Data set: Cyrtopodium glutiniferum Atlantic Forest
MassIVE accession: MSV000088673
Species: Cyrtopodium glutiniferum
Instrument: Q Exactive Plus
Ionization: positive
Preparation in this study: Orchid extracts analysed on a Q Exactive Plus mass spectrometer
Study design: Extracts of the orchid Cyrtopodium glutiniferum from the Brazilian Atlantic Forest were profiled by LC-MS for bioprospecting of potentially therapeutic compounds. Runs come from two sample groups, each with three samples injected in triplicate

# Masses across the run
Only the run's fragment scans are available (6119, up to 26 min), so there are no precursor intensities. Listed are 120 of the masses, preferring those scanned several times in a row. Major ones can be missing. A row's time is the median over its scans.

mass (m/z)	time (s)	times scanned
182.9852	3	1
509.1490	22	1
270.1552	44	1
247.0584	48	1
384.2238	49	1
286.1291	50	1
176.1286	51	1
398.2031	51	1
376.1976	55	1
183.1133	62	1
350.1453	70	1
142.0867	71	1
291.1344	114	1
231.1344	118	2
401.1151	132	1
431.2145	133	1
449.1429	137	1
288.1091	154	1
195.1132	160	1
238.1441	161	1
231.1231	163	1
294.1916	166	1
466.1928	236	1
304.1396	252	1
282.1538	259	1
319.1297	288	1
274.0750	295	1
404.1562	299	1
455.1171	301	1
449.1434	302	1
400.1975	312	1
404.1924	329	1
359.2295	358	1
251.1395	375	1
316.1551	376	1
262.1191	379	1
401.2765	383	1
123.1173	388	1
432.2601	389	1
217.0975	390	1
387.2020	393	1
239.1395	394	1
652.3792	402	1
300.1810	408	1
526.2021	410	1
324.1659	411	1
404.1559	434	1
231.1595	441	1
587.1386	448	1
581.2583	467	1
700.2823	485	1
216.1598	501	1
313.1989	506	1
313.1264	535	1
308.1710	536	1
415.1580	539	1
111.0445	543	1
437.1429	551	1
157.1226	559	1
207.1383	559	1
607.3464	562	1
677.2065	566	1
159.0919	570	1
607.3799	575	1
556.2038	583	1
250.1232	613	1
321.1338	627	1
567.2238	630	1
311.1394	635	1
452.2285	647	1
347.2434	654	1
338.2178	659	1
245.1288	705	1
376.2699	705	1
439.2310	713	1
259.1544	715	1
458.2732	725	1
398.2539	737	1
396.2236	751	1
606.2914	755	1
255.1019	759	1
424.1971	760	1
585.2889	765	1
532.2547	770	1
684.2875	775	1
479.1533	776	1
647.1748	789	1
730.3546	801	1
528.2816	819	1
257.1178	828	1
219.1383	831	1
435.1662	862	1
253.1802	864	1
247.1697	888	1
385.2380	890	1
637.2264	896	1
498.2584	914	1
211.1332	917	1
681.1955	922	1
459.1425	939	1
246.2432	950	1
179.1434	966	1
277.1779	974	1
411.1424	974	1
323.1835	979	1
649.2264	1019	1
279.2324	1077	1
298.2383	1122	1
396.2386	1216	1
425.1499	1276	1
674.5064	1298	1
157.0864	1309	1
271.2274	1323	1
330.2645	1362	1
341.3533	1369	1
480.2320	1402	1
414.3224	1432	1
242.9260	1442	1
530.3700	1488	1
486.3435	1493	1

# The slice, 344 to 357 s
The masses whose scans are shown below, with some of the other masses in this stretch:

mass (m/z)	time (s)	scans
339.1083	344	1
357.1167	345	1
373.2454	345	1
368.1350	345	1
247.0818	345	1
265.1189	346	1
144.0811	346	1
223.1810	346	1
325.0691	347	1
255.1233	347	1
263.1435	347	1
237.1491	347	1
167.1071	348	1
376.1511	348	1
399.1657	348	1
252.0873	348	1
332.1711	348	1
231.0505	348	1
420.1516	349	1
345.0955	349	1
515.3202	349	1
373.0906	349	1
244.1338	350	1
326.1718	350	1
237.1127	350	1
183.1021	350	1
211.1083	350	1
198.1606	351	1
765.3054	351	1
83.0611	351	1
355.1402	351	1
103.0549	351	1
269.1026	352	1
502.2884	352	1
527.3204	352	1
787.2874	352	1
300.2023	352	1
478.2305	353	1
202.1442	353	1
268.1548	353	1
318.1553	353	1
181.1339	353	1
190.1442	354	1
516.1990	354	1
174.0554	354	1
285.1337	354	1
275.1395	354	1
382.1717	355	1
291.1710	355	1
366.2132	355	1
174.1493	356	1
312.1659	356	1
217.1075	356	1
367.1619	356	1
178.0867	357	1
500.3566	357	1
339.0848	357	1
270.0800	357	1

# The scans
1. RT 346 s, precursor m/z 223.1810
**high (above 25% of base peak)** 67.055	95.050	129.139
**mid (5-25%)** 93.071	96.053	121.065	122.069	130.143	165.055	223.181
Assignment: C13H23N2O+; most likely C13H22N2O as [M+H]+. No structure assigned.
Structure candidates for C13H22N2O [M+H]+, most likely first: 0.28 Nigragillin, CC=CC=CC(=O)N1CC(C)N(C)CC1C | 0.10 1-(2,4,6-trimethylpiperazin-1-yl)hexa-2,4-dien-1-one, CC=CC=CC(=O)N1C(C)CN(C)CC1C | 0.62 something else
Fragment ions: 223.181 C13H23N2O+ precursor | 129.139 C7H17N2+ loss of C6H6O | 121.065 C8H9O+ | 95.050 C6H7O+ | 93.071 C7H9+ | 67.055 C5H7+

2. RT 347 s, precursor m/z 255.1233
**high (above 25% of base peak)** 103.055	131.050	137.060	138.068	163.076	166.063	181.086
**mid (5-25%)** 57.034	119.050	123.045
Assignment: C13H19O5+; most likely C13H18O5 as [M+H]+. No structure assigned.
Fragment ions: 181.086 C10H13O3+ loss of C3H6O2 | 166.063 C9H10O3+• | 163.076 C10H11O2+ loss of C3H8O3 | 138.068 C8H10O2+• | 137.060 C8H9O2+ | 131.050 C9H7O+ | 123.045 C7H7O2+ | 119.050 C8H7O+ | 103.055 C8H7+ | 57.034 C3H5O+

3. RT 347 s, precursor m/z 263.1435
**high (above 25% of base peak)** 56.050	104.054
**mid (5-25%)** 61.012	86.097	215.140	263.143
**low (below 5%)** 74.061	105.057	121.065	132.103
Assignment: C11H23N2O3S+; most likely C11H22N2O3S as [M+H]+. No structure assigned.
Fragment ions: 263.143 C11H23N2O3S+ precursor | 215.140 C10H19N2O3+ loss of CH4S | 132.103 C6H14NO2+ | 104.054 C4H10NS+ | 86.097 C5H12N+ | 74.061 C3H8NO+ | 61.012 C2H5S+ | 56.050 C3H6N+

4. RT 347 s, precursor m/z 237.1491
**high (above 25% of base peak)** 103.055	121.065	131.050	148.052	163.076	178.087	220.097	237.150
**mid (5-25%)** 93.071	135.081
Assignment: Composition C14H21O3+; not identified further.
Fragment ions: 237.150 C14H21O3+ precursor | 163.076 C10H11O2+ loss of C4H10O | 148.052 C9H8O2+• | 135.081 C9H11O+ | 121.065 C8H9O+ | 103.055 C8H7+ | 93.071 C7H9+

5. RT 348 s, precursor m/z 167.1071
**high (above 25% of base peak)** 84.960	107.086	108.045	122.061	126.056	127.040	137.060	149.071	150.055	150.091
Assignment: C10H15O2+; most likely C10H14O2 as [M+H]+. No structure assigned. Some main peaks are unassigned, so the spectrum may be mixed.

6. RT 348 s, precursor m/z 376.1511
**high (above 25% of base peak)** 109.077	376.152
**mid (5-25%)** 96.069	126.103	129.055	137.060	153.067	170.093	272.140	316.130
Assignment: Level 4: C18H21N3O6 | [M+H]+.
Fragment ions: 376.152 C18H22N3O6+ precursor | 316.130 C16H18N3O4+ loss of C2H4O2 | 272.140 C15H18N3O2+ | 170.093 C7H12N3O2+ | 153.067 C7H9N2O2+ | 137.060 C8H9O2+ | 129.055 C6H9O3+ | 126.103 C6H12N3+ | 109.077 C6H9N2+

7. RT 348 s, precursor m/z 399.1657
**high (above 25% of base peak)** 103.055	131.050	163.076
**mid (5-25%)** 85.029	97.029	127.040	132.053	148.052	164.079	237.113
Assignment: [M+H-H2O]+ of C19H28O10; a weak lead is COc1cc(C=CCO)ccc1OC(CO)COC1OC(CO)C(O)C(O)C1O or something close to it.
Structure candidates for C19H28O10 [M+H-H2O]+, most likely first: 0.07 COc1cc(C=CCO)ccc1OC(CO)COC1OC(CO)C(O)C(O)C1O | 0.04 COc1cc(C=CCOC(CO)COC2OC(CO)C(O)C(O)C2O)ccc1O | 0.89 something else
Fragment ions: 237.113 C13H17O4+ | 163.076 C10H11O2+ | 148.052 C9H8O2+• | 131.050 C9H7O+ | 127.040 C6H7O3+ | 103.055 C8H7+ | 97.029 C5H5O2+ | 85.029 C4H5O2+

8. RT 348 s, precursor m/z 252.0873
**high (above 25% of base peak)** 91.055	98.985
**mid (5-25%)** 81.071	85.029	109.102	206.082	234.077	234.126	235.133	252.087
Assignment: Composition C12H14NO5+; not identified further.
Fragment ions: 252.087 C12H14NO5+ precursor | 234.077 C12H12NO4+ loss of H2O | 206.082 C11H12NO3+ loss of CH2O2 | 91.055 C7H7+ | 85.029 C4H5O2+ | 81.071 C6H9+

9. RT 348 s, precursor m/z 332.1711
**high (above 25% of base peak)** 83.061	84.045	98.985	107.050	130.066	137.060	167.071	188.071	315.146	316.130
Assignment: Precursor loses NH3 to 315.146. Fragments with one fitting formula: 130.066 C9H8N+, 107.050 C7H7O+, 84.045 C4H6NO+, 83.061 C4H7N2+. Often a marker: 130.066 (indole methylene), 84.045 (glutamate or glutamine fragment); isomers are possible.

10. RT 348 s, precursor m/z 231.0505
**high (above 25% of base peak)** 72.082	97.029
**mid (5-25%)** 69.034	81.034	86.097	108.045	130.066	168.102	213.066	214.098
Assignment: Fragments with one fitting formula: 108.045 C6H6NO+, 97.029 C5H5O2+, 81.034 C5H5O+, 69.034 C4H5O+.

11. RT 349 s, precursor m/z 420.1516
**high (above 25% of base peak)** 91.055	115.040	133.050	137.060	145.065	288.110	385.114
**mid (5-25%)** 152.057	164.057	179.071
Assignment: Tentative composition C17H26NO11+. A better scan would help confirm this.
Fragment ions: 385.114 C17H21O10+ loss of H2O + NH3 | 288.110 C12H18NO7+ | 179.071 C10H11O3+ | 164.057 C5H10NO5+ | 145.065 C10H9O+ | 137.060 C8H9O2+ | 133.050 C5H9O4+ | 115.040 C5H7O3+ | 91.055 C7H7+

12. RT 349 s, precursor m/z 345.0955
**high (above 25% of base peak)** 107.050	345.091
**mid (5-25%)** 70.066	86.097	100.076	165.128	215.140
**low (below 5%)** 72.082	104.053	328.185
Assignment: Fragments with one fitting formula: 107.050 C7H7O+, 100.076 C5H10NO+, 86.097 C5H12N+.

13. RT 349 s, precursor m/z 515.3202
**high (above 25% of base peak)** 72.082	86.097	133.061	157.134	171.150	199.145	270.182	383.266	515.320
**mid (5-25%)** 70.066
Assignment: C23H43N6O7+; most likely C23H42N6O7 as [M+H]+. No structure assigned. Class: Carboxylic acids and derivatives.
Fragment ions: 515.320 C23H43N6O7+ precursor | 270.182 C13H24N3O3+ | 199.145 C10H19N2O2+ | 171.150 C9H19N2O+ | 157.134 C8H17N2O+ | 133.061 C4H9N2O3+ | 86.097 C5H12N+ | 72.082 C4H10N+ | 70.066 C4H8N+

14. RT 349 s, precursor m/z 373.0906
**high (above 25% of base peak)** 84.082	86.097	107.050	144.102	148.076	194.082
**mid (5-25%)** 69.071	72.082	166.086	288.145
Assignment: Fragments with one fitting formula: 144.102 C7H14NO2+, 107.050 C7H7O+, 86.097 C5H12N+, 84.082 C5H10N+, 72.082 C4H10N+. Often a marker: 86.097 (leucine or isoleucine immonium), 84.082 (lysine or pipecolate immonium); isomers are possible.

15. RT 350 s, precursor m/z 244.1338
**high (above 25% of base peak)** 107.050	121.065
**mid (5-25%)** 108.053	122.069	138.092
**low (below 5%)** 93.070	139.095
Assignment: Composition C15H18NO2+; not identified further.
Fragment ions: 138.092 C8H12NO+ | 121.065 C8H9O+ | 107.050 C7H7O+

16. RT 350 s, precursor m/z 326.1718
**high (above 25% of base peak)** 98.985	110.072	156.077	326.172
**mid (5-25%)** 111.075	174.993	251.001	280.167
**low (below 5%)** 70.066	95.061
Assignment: C15H24N3O5+; most likely C15H23N3O5 as [M+H]+. No structure assigned. Class: Carboxylic acids and derivatives.
Structure candidates for C15H23N3O5 [M+H]+, most likely first: 0.13 O=C(O)CCCCCCCC(=O)NC(Cc1cnc[nH]1)C(=O)O (in silico) | 0.87 something else
Fragment ions: 326.172 C15H24N3O5+ precursor | 280.167 C14H22N3O3+ loss of CH2O2 | 156.077 C6H10N3O2+ | 110.072 C5H8N3+ | 95.061 C5H7N2+ | 70.066 C4H8N+

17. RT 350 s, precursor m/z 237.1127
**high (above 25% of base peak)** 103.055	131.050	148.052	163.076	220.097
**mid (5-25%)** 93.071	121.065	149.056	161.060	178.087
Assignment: Composition C13H17O4+; not identified further.
Fragment ions: 163.076 C10H11O2+ loss of C3H6O2 | 161.060 C10H9O2+ loss of C3H8O2 | 148.052 C9H8O2+• | 131.050 C9H7O+ | 121.065 C8H9O+ | 103.055 C8H7+ | 93.071 C7H9+

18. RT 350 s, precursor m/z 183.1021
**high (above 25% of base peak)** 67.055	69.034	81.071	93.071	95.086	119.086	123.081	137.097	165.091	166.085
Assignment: Precursor loses H2O to 165.091, CH2O2 to 137.097, C2H4O2 to 123.081, CH2O2 + H2O to 119.086. Fragments with one fitting formula: 137.097 C9H13O+, 123.081 C8H11O+, 119.086 C9H11+, 95.086 C7H11+, 93.071 C7H9+, 81.071 C6H9+, 69.034 C4H5O+, 67.055 C5H7+.

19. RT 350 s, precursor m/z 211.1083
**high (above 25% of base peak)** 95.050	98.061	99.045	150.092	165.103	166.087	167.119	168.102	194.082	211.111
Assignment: Composition C10H15N2O3+; not identified further.
Fragment ions: 211.111 C10H15N2O3+ precursor | 194.082 C10H12NO3+ loss of NH3 | 168.102 C9H14NO2+ loss of HNCO | 167.119 C9H15N2O+ loss of CO2 | 166.087 C9H12NO2+ loss of CH3NO | 165.103 C9H13N2O+ loss of CH2O2 | 150.092 C9H12NO+ loss of CH3NO2 | 99.045 C5H7O2+ | 98.061 C5H8NO+ | 95.050 C6H7O+

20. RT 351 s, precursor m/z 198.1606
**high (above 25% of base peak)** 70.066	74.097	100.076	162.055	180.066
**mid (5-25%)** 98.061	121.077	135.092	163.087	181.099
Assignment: Tentative composition C10H20N3O+. This ion alone may not settle the call.
Fragment ions: 135.092 C8H11N2+ | 121.077 C7H9N2+ | 100.076 C5H10NO+ loss of C5H10N2 | 98.061 C5H8NO+ | 74.097 C4H12N+ | 70.066 C4H8N+

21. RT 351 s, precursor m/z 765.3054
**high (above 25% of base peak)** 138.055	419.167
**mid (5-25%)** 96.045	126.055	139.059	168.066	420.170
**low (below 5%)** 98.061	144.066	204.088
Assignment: Fragments with one fitting formula: 168.066 C8H10NO3+, 138.055 C7H8NO2+, 126.055 C6H8NO2+, 96.045 C5H6NO+.

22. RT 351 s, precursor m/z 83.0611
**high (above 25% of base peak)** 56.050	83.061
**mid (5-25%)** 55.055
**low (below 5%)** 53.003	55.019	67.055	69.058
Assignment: Tentative composition C4H7N2+.
Structure candidates for C4H6N2 [M+H]+, most likely first: 0.09 Fomepizole, Cc1cn[nH]c1 | 0.07 4-methylimidazole, Cc1cnc[nH]1 | 0.05 1-Methylimidazole, Cn1ccnc1 | 0.04 2-Methylimidazole, Cc1ncc[nH]1 | 0.75 something else
Fragment ions: 83.061 C4H7N2+ precursor | 56.050 C3H6N+ loss of HCN

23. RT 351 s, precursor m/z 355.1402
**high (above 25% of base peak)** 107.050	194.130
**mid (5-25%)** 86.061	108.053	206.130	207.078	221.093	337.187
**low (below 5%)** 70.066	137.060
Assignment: Fragments with one fitting formula: 107.050 C7H7O+, 86.061 C4H8NO+.

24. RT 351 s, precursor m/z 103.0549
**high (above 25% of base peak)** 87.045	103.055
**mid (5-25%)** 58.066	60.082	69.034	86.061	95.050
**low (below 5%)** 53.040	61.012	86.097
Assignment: Unknown.

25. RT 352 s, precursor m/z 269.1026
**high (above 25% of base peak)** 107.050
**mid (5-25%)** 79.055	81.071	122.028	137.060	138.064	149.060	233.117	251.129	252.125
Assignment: C13H17O6+; most likely C13H16O6 as [M+H]+. No structure assigned.
Fragment ions: 149.060 C9H9O2+ | 137.060 C8H9O2+ | 107.050 C7H7O+ | 81.071 C6H9+ | 79.055 C6H7+

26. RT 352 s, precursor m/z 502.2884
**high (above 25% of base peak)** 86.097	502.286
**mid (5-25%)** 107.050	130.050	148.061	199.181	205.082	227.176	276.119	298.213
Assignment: C22H40N5O8+; most likely C22H39N5O8 as [M+H]+. No structure assigned. Class: Polypeptides.
Fragment ions: 502.286 C22H40N5O8+ precursor | 227.176 C12H23N2O2+ | 205.082 C7H13N2O5+ | 199.181 C11H23N2O+ | 148.061 C5H10NO4+ | 130.050 C5H8NO3+ | 107.050 C7H7O+ | 86.097 C5H12N+

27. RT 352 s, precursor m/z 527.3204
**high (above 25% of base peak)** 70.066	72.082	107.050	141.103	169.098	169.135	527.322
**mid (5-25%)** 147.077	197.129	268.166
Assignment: C24H43N6O7+; most likely C24H42N6O7 as [M+H]+. No structure assigned. Class: Polypeptides.
Fragment ions: 527.322 C24H43N6O7+ precursor | 268.166 C11H20N6O2+• | 197.129 C10H17N2O2+ | 169.135 C9H17N2O+ | 169.098 C8H13N2O2+ | 147.077 C5H11N2O3+ | 141.103 C7H13N2O+ | 107.050 C7H7O+ | 72.082 C4H10N+ | 70.066 C4H8N+

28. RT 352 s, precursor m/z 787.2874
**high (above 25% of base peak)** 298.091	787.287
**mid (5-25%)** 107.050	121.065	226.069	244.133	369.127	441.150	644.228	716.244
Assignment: Fragments with one fitting formula: 121.065 C8H9O+, 107.050 C7H7O+.

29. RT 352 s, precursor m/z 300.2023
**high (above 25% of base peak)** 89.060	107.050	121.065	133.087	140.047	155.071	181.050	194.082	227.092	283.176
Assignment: Tentative composition C12H30NO7+.
Fragment ions: 283.176 C12H27O7+ loss of NH3 | 155.071 C8H11O3+ | 140.047 C7H8O3+• | 133.087 C6H13O3+ | 121.065 C8H9O+ | 107.050 C7H7O+ | 89.060 C4H9O2+

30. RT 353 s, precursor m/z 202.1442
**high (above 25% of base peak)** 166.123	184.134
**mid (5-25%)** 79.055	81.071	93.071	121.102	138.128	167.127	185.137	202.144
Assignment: C10H20NO3+; most likely C10H19NO3 as [M+H]+. No structure assigned.
Structure candidates for C10H19NO3 [M+H]+, most likely first: 0.10 10-amino-9-oxodecanoic acid, NCC(=O)CCCCCCCC(=O)O | 0.90 something else
Fragment ions: 202.144 C10H20NO3+ precursor | 184.134 C10H18NO2+ loss of H2O | 166.123 C10H16NO+ loss of 2 H2O | 138.128 C9H16N+ loss of CH2O2 + H2O | 121.102 C9H13+ | 93.071 C7H9+ | 81.071 C6H9+ | 79.055 C6H7+

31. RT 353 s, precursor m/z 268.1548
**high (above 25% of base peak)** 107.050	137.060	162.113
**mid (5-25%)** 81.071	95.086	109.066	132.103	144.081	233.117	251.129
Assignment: Composition C14H22NO4+; not identified further.
Fragment ions: 251.129 C14H19O4+ loss of NH3 | 162.113 C7H16NO3+ | 137.060 C8H9O2+ | 109.066 C7H9O+ | 107.050 C7H7O+ | 95.086 C7H11+ | 81.071 C6H9+

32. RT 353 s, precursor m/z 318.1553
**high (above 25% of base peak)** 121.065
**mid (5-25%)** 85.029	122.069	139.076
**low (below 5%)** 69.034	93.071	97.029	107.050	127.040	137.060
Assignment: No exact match. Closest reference: Salicin, OCc1ccccc1OC1OC(CO)C(O)C(O)C1O ([M+NH4]+ 304.1391), shifted by +14.0157 (+CH2). Ion C14H24NO7+, neutral C14H20O7. Likely change: one more CH2 (methylated form or homolog). The scaffold is a hypothesis.
Fragment ions: 121.065 C8H9O+ | 107.050 C7H7O+ | 97.029 C5H5O2+ | 93.071 C7H9+ | 85.029 C4H5O2+ | 69.034 C4H5O+

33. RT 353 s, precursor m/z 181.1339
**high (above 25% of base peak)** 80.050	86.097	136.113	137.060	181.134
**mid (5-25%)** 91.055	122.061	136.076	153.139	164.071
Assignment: Tentative composition C10H17N2O+.
Fragment ions: 181.134 C10H17N2O+ precursor | 153.139 C9H17N2+ loss of CO | 136.113 C9H14N+ loss of CH3NO | 136.076 C8H10NO+ loss of C2H7N | 122.061 C7H8NO+ loss of C3H9N | 91.055 C7H7+ loss of C3H10N2O | 86.097 C5H12N+ loss of C5H5NO | 80.050 C5H6N+

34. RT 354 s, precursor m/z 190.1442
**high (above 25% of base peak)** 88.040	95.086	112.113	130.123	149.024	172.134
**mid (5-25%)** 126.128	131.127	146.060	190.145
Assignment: C9H20NO3+; most likely C9H19NO3 as [M+H]+. No structure assigned.
Structure candidates for C9H19NO3 [M+H]+, most likely first: 0.19 CCCCCC(O)C(N)CC(=O)O (in silico) | 0.03 CCCCC(O)CC(N)CC(=O)O (in silico) | 0.78 something else
Fragment ions: 190.145 C9H20NO3+ precursor | 172.134 C9H18NO2+ loss of H2O | 130.123 C7H16NO+ loss of C2H4O2 | 126.128 C8H16N+ loss of CH2O2 + H2O | 112.113 C7H14N+ loss of C2H6O3 | 95.086 C7H11+ | 88.040 C3H6NO2+

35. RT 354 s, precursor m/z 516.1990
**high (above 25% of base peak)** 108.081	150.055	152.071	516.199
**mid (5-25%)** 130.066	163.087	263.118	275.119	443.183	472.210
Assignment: C25H30N3O9+; most likely C25H29N3O9 as [M+H]+. No structure assigned.
Structure candidates for C25H29N3O9 [M+H]+, most likely first: 0.21 Cc1ncc(COC2OC(CO)C(O)C(O)C2O)c(C2NC(C(=O)O)Cc3c2[nH]c2ccccc32)c1O (in silico) | 0.79 something else
Fragment ions: 516.199 C25H30N3O9+ precursor | 472.210 C24H30N3O7+ loss of CO2 | 443.183 C23H27N2O7+ loss of C2H3NO2 | 275.119 C18H15N2O+ | 163.087 C9H11N2O+ | 152.071 C8H10NO2+ | 150.055 C8H8NO2+ | 130.066 C9H8N+ | 108.081 C7H10N+

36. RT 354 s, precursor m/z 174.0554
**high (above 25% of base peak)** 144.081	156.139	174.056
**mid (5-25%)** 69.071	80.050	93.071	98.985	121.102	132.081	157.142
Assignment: Tentative composition C10H8NO2+. This ion alone may not settle the call. Some main peaks are unassigned, so the spectrum may be mixed.

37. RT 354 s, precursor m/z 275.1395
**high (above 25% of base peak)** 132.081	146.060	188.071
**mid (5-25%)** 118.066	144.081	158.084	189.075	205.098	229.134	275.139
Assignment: [M+H]+ of C15H18N2O3; a weak lead is 3-(1H-indol-3-yl)-2-(2-methylpropanamido)propanoic acid, CC(C)C(=O)NC(Cc1c[nH]c2ccccc12)C(=O)O or something close to it. Class: Indoles and derivatives.
Fragment ions: 275.139 C15H19N2O3+ precursor | 229.134 C14H17N2O+ loss of CH2O2 | 205.098 C11H13N2O2+ loss of C4H6O | 188.071 C11H10NO2+ loss of C4H9NO | 146.060 C9H8NO+ | 144.081 C10H10N+ | 132.081 C9H10N+ | 118.066 C8H8N+

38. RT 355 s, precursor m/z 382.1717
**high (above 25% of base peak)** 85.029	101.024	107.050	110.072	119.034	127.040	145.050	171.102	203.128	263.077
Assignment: Fragments with one fitting formula: 127.040 C6H7O3+, 119.034 C4H7O4+, 110.072 C5H8N3+, 107.050 C7H7O+, 101.024 C4H5O3+, 85.029 C4H5O2+. Often a marker: 110.072 (histidine immonium); isomers are possible.

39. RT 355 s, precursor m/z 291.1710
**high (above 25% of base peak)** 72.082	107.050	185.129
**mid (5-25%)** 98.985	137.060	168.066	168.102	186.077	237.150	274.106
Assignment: C16H23N2O3+; most likely C16H22N2O3 as [M+H]+. No structure assigned.
Fragment ions: 237.150 C14H21O3+ loss of C2H2N2 | 185.129 C9H17N2O2+ | 168.102 C9H14NO2+ | 168.066 C8H10NO3+ | 137.060 C8H9O2+ | 107.050 C7H7O+ | 72.082 C4H10N+

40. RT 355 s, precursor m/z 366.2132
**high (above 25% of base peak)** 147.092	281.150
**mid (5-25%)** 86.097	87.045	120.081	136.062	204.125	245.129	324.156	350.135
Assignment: Fragments with one fitting formula: 147.092 C9H11N2+, 136.062 C5H6N5+, 120.081 C8H10N+, 87.045 C4H7O2+, 86.097 C5H12N+.

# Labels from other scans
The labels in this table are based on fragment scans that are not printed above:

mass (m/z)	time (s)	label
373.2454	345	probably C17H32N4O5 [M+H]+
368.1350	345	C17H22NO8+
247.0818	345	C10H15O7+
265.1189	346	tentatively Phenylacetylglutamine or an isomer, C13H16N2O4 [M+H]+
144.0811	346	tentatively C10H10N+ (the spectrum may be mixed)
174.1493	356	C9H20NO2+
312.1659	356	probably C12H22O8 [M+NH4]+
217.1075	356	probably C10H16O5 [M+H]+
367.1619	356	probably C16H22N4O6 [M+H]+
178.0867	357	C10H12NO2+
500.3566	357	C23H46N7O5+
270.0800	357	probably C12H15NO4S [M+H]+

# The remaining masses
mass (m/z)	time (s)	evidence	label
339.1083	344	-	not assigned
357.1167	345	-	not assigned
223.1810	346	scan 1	probably C13H22N2O [M+H]+
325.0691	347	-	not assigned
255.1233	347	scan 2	probably C13H18O5 [M+H]+
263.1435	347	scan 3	probably C11H22N2O3S [M+H]+
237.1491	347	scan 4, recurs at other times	C14H21O3+ (perhaps background, or a peak's tail)
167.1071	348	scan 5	probably C10H14O2 [M+H]+ (the spectrum may be mixed)
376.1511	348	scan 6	probably C18H21N3O6 [M+H]+
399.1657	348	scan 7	tentatively COc1cc(C=CCO)ccc1OC(CO)COC1OC(CO)C(O)C(O)C1O or an isomer, C19H28O10 [M+H-H2O]+
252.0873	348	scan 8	C12H14NO5+
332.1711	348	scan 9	not assigned
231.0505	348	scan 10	not assigned
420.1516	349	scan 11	tentatively C17H26NO11+
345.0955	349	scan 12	not assigned
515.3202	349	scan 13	probably C23H42N6O7 [M+H]+
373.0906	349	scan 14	not assigned
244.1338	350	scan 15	C15H18NO2+
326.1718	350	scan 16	probably C15H23N3O5 [M+H]+
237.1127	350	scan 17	C13H17O4+
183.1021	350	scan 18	not assigned
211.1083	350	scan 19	C10H15N2O3+
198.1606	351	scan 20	tentatively C10H20N3O+
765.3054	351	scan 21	not assigned
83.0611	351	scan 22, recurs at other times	tentatively C4H7N2+ (perhaps background, or a peak's tail)
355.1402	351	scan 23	not assigned
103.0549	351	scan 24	not assigned
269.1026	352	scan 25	probably C13H16O6 [M+H]+
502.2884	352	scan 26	probably C22H39N5O8 [M+H]+
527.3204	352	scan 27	probably C24H42N6O7 [M+H]+
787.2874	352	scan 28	not assigned
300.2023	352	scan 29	tentatively C12H30NO7+
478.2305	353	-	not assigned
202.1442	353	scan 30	probably C10H19NO3 [M+H]+
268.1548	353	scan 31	C14H22NO4+
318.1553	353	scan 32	probably C14H20O7 [M+NH4]+
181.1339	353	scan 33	tentatively C10H17N2O+
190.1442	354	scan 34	probably C9H19NO3 [M+H]+
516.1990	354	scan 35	probably C25H29N3O9 [M+H]+
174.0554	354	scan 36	tentatively C10H8NO2+ (the spectrum may be mixed)
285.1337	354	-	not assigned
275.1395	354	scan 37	tentatively 3-(1H-indol-3-yl)-2-(2-methylpropanamido)propanoic acid or an isomer, C15H18N2O3 [M+H]+
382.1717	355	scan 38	not assigned
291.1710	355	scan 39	probably C16H22N2O3 [M+H]+
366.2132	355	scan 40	not assigned
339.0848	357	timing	probably [M+K]+ of the molecule that gives 318.1553 (C14H20O7)

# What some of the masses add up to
- At 353 s, 2 masses probably come from one molecule, C14H20O7: 318.1553 [M+NH4]+ and 339.0848 [M+K]+.